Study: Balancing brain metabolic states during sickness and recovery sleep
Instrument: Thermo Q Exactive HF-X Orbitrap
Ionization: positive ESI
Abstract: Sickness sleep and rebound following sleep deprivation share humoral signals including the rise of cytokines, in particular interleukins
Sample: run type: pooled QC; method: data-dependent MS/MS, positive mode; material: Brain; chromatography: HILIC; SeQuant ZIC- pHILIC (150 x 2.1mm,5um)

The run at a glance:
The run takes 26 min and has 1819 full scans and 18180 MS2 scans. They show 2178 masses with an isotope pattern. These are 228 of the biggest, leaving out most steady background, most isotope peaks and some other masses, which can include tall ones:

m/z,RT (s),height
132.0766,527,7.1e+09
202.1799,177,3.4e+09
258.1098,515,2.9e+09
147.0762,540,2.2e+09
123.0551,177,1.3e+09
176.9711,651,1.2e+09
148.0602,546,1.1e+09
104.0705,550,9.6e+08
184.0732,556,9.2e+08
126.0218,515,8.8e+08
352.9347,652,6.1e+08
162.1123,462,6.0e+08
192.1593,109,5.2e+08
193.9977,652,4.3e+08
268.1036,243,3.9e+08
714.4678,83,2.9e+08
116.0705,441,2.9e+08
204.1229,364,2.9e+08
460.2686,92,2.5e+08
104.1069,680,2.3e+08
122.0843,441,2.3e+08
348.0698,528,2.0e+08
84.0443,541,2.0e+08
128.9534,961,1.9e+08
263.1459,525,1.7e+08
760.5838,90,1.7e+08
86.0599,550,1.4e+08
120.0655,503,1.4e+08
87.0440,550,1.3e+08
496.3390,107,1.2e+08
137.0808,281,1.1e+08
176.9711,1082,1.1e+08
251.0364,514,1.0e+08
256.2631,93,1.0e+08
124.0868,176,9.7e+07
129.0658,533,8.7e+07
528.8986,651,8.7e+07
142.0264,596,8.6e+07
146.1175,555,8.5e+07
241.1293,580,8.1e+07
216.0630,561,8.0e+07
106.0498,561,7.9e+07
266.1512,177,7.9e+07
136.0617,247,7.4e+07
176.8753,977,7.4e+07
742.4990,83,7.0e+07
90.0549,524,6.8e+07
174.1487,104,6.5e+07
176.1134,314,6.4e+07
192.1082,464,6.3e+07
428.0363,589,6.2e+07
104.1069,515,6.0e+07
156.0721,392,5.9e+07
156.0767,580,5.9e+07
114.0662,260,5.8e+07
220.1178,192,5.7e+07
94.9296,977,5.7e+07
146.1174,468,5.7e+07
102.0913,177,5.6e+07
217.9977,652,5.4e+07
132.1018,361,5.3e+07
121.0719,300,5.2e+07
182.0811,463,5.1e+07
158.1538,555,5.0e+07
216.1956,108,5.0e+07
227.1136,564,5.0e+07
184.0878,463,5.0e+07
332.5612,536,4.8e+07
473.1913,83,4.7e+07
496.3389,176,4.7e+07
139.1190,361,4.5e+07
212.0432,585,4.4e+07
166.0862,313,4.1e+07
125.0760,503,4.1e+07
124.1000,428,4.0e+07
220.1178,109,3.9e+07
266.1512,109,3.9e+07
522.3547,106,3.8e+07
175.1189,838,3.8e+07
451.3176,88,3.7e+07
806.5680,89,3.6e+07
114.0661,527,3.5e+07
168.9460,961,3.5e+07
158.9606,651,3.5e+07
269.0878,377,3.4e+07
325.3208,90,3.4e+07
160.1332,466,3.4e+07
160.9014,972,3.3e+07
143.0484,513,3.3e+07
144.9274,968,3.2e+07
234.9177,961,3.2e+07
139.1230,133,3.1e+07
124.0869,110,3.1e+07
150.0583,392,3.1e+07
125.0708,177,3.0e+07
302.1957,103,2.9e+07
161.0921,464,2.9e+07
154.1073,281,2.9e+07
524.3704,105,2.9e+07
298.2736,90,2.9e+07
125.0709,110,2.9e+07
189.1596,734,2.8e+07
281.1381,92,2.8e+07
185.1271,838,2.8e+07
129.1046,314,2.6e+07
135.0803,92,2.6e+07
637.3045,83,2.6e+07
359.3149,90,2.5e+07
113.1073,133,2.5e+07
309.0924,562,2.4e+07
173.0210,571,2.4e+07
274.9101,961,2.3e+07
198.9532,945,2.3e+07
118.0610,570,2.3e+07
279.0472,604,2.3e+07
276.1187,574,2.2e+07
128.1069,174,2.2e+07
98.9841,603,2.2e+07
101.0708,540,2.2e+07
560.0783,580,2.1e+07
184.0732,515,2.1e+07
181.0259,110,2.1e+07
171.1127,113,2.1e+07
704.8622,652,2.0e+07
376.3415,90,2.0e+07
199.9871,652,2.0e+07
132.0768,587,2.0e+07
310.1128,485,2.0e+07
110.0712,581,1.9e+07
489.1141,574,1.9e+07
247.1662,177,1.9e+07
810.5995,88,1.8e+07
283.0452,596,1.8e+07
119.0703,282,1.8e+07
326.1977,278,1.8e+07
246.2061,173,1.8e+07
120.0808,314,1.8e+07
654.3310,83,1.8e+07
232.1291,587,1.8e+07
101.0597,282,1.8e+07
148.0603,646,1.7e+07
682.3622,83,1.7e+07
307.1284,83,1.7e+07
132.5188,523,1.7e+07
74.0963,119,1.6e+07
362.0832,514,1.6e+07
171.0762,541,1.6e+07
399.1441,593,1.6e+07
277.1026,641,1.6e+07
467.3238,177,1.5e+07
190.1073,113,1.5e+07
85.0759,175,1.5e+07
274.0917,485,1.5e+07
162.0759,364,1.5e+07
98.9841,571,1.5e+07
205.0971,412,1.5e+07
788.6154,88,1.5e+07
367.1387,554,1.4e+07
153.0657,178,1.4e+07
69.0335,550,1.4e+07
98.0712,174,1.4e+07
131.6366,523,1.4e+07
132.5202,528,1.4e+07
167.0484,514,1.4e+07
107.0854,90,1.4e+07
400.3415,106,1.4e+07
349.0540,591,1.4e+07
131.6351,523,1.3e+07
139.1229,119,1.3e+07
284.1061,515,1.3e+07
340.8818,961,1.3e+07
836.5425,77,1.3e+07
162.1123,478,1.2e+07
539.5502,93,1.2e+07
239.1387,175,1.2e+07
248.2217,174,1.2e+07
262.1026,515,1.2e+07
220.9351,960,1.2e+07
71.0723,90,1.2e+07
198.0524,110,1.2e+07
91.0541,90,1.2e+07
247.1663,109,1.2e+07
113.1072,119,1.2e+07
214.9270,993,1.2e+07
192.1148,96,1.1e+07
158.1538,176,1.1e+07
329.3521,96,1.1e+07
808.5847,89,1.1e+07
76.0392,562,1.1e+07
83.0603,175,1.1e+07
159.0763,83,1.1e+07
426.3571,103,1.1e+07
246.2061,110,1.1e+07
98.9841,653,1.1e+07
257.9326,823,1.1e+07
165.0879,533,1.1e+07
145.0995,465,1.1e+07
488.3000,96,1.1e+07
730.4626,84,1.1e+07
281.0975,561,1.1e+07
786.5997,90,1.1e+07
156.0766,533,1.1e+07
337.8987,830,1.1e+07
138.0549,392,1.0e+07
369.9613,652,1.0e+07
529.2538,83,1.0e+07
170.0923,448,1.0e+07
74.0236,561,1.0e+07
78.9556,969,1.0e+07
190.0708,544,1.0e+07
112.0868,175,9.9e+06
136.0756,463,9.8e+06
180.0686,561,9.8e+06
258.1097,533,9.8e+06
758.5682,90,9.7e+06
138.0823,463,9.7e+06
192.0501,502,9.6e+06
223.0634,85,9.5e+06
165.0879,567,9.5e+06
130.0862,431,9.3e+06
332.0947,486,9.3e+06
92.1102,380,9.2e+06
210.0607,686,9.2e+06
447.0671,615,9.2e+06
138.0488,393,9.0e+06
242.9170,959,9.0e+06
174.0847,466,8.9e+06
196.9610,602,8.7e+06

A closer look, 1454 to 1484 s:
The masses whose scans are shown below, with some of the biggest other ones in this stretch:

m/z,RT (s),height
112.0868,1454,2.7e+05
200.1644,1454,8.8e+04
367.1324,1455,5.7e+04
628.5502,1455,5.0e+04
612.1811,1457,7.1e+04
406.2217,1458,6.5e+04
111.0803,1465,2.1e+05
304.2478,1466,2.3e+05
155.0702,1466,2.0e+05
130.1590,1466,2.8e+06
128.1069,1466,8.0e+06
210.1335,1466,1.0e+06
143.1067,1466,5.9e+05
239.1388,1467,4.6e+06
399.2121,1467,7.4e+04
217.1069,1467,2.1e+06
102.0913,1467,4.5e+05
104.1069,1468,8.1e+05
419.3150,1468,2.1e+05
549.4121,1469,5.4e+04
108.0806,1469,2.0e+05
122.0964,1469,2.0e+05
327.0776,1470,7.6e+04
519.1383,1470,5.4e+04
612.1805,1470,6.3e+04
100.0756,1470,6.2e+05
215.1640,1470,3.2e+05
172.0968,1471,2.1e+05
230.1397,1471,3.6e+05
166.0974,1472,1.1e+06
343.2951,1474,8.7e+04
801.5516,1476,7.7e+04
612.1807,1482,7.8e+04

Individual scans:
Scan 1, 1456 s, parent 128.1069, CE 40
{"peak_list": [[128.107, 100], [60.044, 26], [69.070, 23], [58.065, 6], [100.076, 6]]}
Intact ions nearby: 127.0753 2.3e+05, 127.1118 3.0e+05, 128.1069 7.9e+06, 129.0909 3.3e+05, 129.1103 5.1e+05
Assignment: Composition C7H14NO+; not identified further. Confidence 1.00.
Peak formulas, by exact mass:
- 58.065 = C3H8N+
- 60.044 = C2H6NO+
- 69.070 = C5H9+
- 100.076 = C5H10NO+
- 128.107 = C7H14NO+ precursor

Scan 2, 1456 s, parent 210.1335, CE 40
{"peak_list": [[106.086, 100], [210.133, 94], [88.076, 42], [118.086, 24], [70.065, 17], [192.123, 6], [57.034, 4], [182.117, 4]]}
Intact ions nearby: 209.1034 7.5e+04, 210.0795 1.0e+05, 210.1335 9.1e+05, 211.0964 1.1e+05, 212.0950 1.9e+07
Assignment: Likely bis-tris, OCCN(CCO)C(CO)(CO)CO or a close isomer (C8H19NO5, [M+H]+). Confidence 0.81. Likely class: Organonitrogen compounds.
Peak formulas, by exact mass:
- 57.034 = C3H5O+
- 70.065 = C4H8N+
- 88.076 = C4H10NO+
- 106.086 = C4H12NO2+
- 118.086 = C5H12NO2+
- 192.123 = C8H18NO4+
- 210.133 = C8H20NO5+ precursor
Ranked candidates for C8H19NO5 [M+H]+:
- bis-tris, OCCN(CCO)C(CO)(CO)CO, p=44%
- not listed, p=56%

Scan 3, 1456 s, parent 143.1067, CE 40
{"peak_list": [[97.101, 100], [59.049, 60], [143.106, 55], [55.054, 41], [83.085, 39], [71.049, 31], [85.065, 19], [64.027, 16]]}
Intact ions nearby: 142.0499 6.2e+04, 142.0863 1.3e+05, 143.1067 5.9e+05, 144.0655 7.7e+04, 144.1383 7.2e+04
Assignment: Ion C8H15O2+, likely [M+H]+ of C8H14O2; structure open. Confidence 0.72.
Peak formulas, by exact mass:
- 55.054 = C4H7+
- 59.049 = C3H7O+
- 71.049 = C4H7O+
- 83.085 = C6H11+
- 85.065 = C5H9O+
- 97.101 = C7H13+
- 143.106 = C8H15O2+ precursor

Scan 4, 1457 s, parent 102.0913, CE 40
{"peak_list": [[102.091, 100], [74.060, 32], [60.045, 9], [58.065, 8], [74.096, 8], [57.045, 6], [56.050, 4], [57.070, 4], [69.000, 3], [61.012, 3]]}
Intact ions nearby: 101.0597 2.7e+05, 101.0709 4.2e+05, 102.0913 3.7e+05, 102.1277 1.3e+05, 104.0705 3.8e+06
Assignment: Composition C5H12NO+; not identified further. Confidence 1.00.
Peak formulas, by exact mass:
- 56.050 = C3H6N+
- 57.070 = C4H9+
- 58.065 = C3H8N+
- 60.045 = C2H6NO+
- 74.060 = C3H8NO+
- 74.096 = C4H12N+
- 102.091 = C5H12NO+ precursor

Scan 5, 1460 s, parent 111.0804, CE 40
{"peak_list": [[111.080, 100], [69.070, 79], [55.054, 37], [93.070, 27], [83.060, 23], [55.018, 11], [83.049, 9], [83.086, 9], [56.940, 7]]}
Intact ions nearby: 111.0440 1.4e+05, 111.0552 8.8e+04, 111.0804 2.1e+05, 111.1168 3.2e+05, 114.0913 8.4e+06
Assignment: Composition C7H11O+; not identified further. Confidence 1.00.
Peak formulas, by exact mass:
- 55.018 = C3H3O+
- 55.054 = C4H7+
- 69.070 = C5H9+
- 83.049 = C5H7O+
- 83.086 = C6H11+
- 93.070 = C7H9+
- 111.080 = C7H11O+ precursor

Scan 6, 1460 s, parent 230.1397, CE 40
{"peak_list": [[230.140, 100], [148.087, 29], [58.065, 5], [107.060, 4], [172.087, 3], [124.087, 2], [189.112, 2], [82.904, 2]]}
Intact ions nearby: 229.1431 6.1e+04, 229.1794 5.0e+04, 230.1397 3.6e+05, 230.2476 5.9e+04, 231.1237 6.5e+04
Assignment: Composition C12H16N5+; not identified further. Confidence 1.00. Likely class: Diazines.
Peak formulas, by exact mass:
- 58.065 = C3H8N+
- 107.060 = C6H7N2+
- 124.087 = C6H10N3+
- 148.087 = C8H10N3+
- 172.087 = C10H10N3+
- 230.140 = C12H16N5+ precursor

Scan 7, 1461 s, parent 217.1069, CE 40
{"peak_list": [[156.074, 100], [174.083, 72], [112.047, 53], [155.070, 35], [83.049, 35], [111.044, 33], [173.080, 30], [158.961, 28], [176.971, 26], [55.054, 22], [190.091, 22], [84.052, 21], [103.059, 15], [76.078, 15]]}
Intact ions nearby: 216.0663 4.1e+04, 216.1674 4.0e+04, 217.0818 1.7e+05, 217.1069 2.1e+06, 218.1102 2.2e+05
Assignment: Composition C10H17O5+; not identified further. Another ion of the same compound would help confirm this. Some main peaks are unassigned, so the spectrum may be mixed.

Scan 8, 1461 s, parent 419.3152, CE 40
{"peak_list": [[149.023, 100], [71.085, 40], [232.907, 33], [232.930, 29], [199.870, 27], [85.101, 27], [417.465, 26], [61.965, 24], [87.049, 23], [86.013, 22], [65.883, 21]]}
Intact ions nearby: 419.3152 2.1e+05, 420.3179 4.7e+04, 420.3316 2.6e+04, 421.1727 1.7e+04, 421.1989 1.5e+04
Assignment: Ion C26H43O4+, likely [M+H]+ of C26H42O4; structure open. Some main peaks are unassigned, so the spectrum may be mixed.

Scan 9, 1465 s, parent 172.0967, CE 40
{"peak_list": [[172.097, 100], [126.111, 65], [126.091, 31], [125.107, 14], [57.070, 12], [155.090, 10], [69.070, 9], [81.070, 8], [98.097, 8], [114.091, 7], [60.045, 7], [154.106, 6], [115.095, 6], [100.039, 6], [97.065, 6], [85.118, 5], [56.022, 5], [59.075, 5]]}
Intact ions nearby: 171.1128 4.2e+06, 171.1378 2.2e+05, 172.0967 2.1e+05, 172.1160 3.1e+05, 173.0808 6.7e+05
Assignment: Composition C8H14NO3+; not identified further. The spectrum may be mixed.

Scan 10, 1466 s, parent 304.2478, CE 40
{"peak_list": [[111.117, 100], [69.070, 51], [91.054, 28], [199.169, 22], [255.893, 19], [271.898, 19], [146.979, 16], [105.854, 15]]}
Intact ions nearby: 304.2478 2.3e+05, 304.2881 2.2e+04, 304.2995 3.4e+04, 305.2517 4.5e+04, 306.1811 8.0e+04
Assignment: Likely 2,2,4-Trimethyl-1,3-pentadienol diisobutyrate, CC(C)C(=O)OCC(C)(C)C(OC(=O)C(C)C)C(C)C (C16H30O4, [M+NH4]+). Confidence 0.72.
Peak formulas, by exact mass:
- 69.070 = C5H9+
- 91.054 = C7H7+
- 111.117 = C8H15+
- 199.169 = C12H23O2+
Ranked candidates for C16H30O4 [M+NH4]+:
- 2,2,4-Trimethyl-1,3-pentadienol diisobutyrate, CC(C)C(=O)OCC(C)(C)C(OC(=O)C(C)C)C(C)C, p=72%
- (3-butanoyloxy-2,2,4-trimethylpentyl) butanoate, CCCC(=O)OCC(C)(C)C(OC(=O)CCC)C(C)C, p=8%
- 2,4,4-trimethylpentane-1,3-diyl bis(2-methylpropanoate), CC(C)C(=O)OCC(C)C(OC(=O)C(C)C)C(C)(C)C, p=3%
- not listed, p=17%

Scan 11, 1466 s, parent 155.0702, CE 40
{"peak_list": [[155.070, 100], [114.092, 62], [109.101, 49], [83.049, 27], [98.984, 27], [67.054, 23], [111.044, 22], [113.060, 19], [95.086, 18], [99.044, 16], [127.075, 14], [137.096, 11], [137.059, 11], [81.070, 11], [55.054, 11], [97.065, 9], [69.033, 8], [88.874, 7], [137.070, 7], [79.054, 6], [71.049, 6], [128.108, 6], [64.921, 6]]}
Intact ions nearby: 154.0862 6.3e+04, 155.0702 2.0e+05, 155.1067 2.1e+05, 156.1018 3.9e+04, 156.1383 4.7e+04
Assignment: Composition C8H11O3+; not identified further. Possibly formed in the source. Confidence 0.99. The spectrum may be mixed.
Peak formulas, by exact mass:
- 55.054 = C4H7+
- 67.054 = C5H7+
- 69.033 = C4H5O+
- 71.049 = C4H7O+
- 79.054 = C6H7+
- 81.070 = C6H9+
- 83.049 = C5H7O+
- 97.065 = C6H9O+
- 99.044 = C5H7O2+
- 111.044 = C6H7O2+
- 113.060 = C6H9O2+
- 127.075 = C7H11O2+
- 137.059 = C8H9O2+
- 155.070 = C8H11O3+ precursor

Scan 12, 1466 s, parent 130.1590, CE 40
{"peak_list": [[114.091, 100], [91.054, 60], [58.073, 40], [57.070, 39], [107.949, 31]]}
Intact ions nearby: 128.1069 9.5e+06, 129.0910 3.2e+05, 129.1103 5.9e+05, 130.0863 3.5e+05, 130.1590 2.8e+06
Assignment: Composition C8H20N+; not identified further. Some main peaks are unassigned, so the spectrum may be mixed.

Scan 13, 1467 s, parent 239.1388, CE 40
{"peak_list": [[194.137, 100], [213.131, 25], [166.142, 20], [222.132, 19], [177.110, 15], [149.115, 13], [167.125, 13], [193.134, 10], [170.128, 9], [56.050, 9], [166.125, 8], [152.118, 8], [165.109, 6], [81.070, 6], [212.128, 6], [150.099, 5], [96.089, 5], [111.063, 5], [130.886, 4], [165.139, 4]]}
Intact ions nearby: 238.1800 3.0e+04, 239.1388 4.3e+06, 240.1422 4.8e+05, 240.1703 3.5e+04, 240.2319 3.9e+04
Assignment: Ion formula probably C12H19N2O3+. Another ion of the same compound would help confirm this. Some main peaks are unassigned, so the spectrum may be mixed.

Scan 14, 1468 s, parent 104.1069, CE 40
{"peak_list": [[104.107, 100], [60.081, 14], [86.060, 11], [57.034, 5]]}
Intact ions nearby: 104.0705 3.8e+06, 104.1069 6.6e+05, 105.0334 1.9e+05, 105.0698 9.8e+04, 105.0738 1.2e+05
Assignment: Likely Choline, C[N+](C)(C)CCO or a close isomer (C5H14NO, [M]+). Confidence 0.83. Likely class: Organonitrogen compounds. The spectrum may be mixed.
Peak formulas, by exact mass:
- 57.034 = C3H5O+
- 60.081 = C3H10N+
- 104.107 = C5H14NO+ precursor
Ranked candidates for C5H14NO [M]+:
- Choline, C[N+](C)(C)CCO, p=45%
- not listed, p=55%

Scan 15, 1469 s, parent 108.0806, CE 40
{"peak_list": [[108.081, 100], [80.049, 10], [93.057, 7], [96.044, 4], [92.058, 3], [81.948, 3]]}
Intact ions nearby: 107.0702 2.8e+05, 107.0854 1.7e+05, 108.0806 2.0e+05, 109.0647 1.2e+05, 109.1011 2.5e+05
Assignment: Ion C7H10N+, likely [M+H]+ of C7H9N; structure open. Confidence 0.85.
Peak formulas, by exact mass:
- 80.049 = C5H6N+
- 93.057 = C6H7N+•
- 108.081 = C7H10N+ precursor
Ranked candidates for C7H9N [M+H]+:
- 3-ethylpyridine, CCc1cccnc1, p=22%
- 2-ethylpyridine, CCc1ccccn1, p=10%
- 4-Methylaniline, Cc1ccc(N)cc1, p=5%
- 4-ethylpyridine, CCc1ccncc1, p=4%
- o-Toluidine, Cc1ccccc1N, p=3%
- not listed, p=56%

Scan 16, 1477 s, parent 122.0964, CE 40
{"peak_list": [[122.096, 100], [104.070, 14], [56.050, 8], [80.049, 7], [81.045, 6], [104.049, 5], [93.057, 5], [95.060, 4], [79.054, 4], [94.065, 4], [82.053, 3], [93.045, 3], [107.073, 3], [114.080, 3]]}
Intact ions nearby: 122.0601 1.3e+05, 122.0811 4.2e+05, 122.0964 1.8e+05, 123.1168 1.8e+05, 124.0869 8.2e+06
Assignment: Ion C8H12N+, likely [M+H]+ of C8H11N; structure open. The spectrum may be mixed.

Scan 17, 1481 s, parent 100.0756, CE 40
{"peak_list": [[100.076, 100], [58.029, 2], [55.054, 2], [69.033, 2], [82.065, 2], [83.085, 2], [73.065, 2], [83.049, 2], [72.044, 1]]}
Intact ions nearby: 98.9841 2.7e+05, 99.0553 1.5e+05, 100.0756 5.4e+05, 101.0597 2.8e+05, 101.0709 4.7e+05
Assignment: Composition C5H10NO+; not identified further. Confidence 0.99.
Peak formulas, by exact mass:
- 55.054 = C4H7+
- 58.029 = C2H4NO+
- 69.033 = C4H5O+
- 72.044 = C3H6NO+
- 73.065 = C4H9O+
- 82.065 = C5H8N+
- 83.049 = C5H7O+
- 100.076 = C5H10NO+ precursor

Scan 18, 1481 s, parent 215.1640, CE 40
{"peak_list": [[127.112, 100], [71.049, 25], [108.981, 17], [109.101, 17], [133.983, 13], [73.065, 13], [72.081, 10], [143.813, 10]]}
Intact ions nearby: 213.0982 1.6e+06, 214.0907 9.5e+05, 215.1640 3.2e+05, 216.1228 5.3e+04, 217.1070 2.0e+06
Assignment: Composition C12H23O3+; not identified further. Confidence 0.96.
Peak formulas, by exact mass:
- 71.049 = C4H7O+
- 73.065 = C4H9O+
- 109.101 = C8H13+
- 127.112 = C8H15O+

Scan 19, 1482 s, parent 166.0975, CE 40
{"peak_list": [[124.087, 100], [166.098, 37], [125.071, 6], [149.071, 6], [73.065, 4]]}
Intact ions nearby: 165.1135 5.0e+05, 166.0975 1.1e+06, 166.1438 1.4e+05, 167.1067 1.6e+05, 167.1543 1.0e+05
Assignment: Composition C8H12N3O+; not identified further. Confidence 0.99.
Peak formulas, by exact mass:
- 73.065 = C4H9O+
- 124.087 = C6H10N3+
- 125.071 = C6H9N2O+
- 149.071 = C8H9N2O+
- 166.098 = C8H12N3O+ precursor

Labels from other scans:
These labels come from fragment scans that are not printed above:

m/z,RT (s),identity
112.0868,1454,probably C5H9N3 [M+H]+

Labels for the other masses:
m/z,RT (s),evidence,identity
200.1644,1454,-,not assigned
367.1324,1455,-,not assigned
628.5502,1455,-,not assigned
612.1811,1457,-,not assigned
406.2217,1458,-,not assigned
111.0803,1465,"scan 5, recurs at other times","C7H11O+ (perhaps background, or a peak's tail)"
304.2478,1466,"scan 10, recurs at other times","likely 2,2,4-Trimethyl-1,3-pentadienol diisobutyrate, C16H30O4 [M+NH4]+, usually a lab contaminant (perhaps background, or a peak's tail)"
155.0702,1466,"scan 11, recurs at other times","C8H11O3+ (the spectrum may be mixed) (perhaps background, or a peak's tail)"
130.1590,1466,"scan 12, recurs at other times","probably C8H20N+ (the spectrum may be mixed) (perhaps background, or a peak's tail)"
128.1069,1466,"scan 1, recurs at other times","C7H14NO+ (perhaps background, or a peak's tail)"
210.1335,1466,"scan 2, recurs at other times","likely bis-tris or an isomer, C8H19NO5 [M+H]+, usually a lab contaminant (perhaps background, or a peak's tail)"
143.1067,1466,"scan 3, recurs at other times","probably C8H14O2 [M+H]+ (perhaps background, or a peak's tail)"
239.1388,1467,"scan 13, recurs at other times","tentatively C12H19N2O3+ (the spectrum may be mixed) (perhaps background, or a peak's tail)"
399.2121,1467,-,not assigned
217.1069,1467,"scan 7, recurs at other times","probably C10H17O5+ (the spectrum may be mixed) (perhaps background, or a peak's tail)"
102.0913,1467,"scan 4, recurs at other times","C5H12NO+ (perhaps background, or a peak's tail)"
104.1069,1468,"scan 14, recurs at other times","likely Choline or an isomer, C5H14NO [M]+ (the spectrum may be mixed) (perhaps background, or a peak's tail)"
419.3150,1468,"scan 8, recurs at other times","probably C26H42O4 [M+H]+ (the spectrum may be mixed) (perhaps background, or a peak's tail)"
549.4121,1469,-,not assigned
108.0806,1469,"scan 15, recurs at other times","probably C7H9N [M+H]+ (perhaps background, or a peak's tail)"
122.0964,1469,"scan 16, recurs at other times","probably C8H11N [M+H]+ (the spectrum may be mixed) (perhaps background, or a peak's tail)"
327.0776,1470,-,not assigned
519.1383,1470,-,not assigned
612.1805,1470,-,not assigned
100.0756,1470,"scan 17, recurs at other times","C5H10NO+ (perhaps background, or a peak's tail)"
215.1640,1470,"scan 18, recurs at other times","C12H23O3+ (perhaps background, or a peak's tail)"
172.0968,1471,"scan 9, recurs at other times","probably C8H14NO3+ (the spectrum may be mixed) (perhaps background, or a peak's tail)"
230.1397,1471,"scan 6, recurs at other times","C12H16N5+ (perhaps background, or a peak's tail)"
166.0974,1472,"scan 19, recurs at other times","C8H12N3O+ (perhaps background, or a peak's tail)"
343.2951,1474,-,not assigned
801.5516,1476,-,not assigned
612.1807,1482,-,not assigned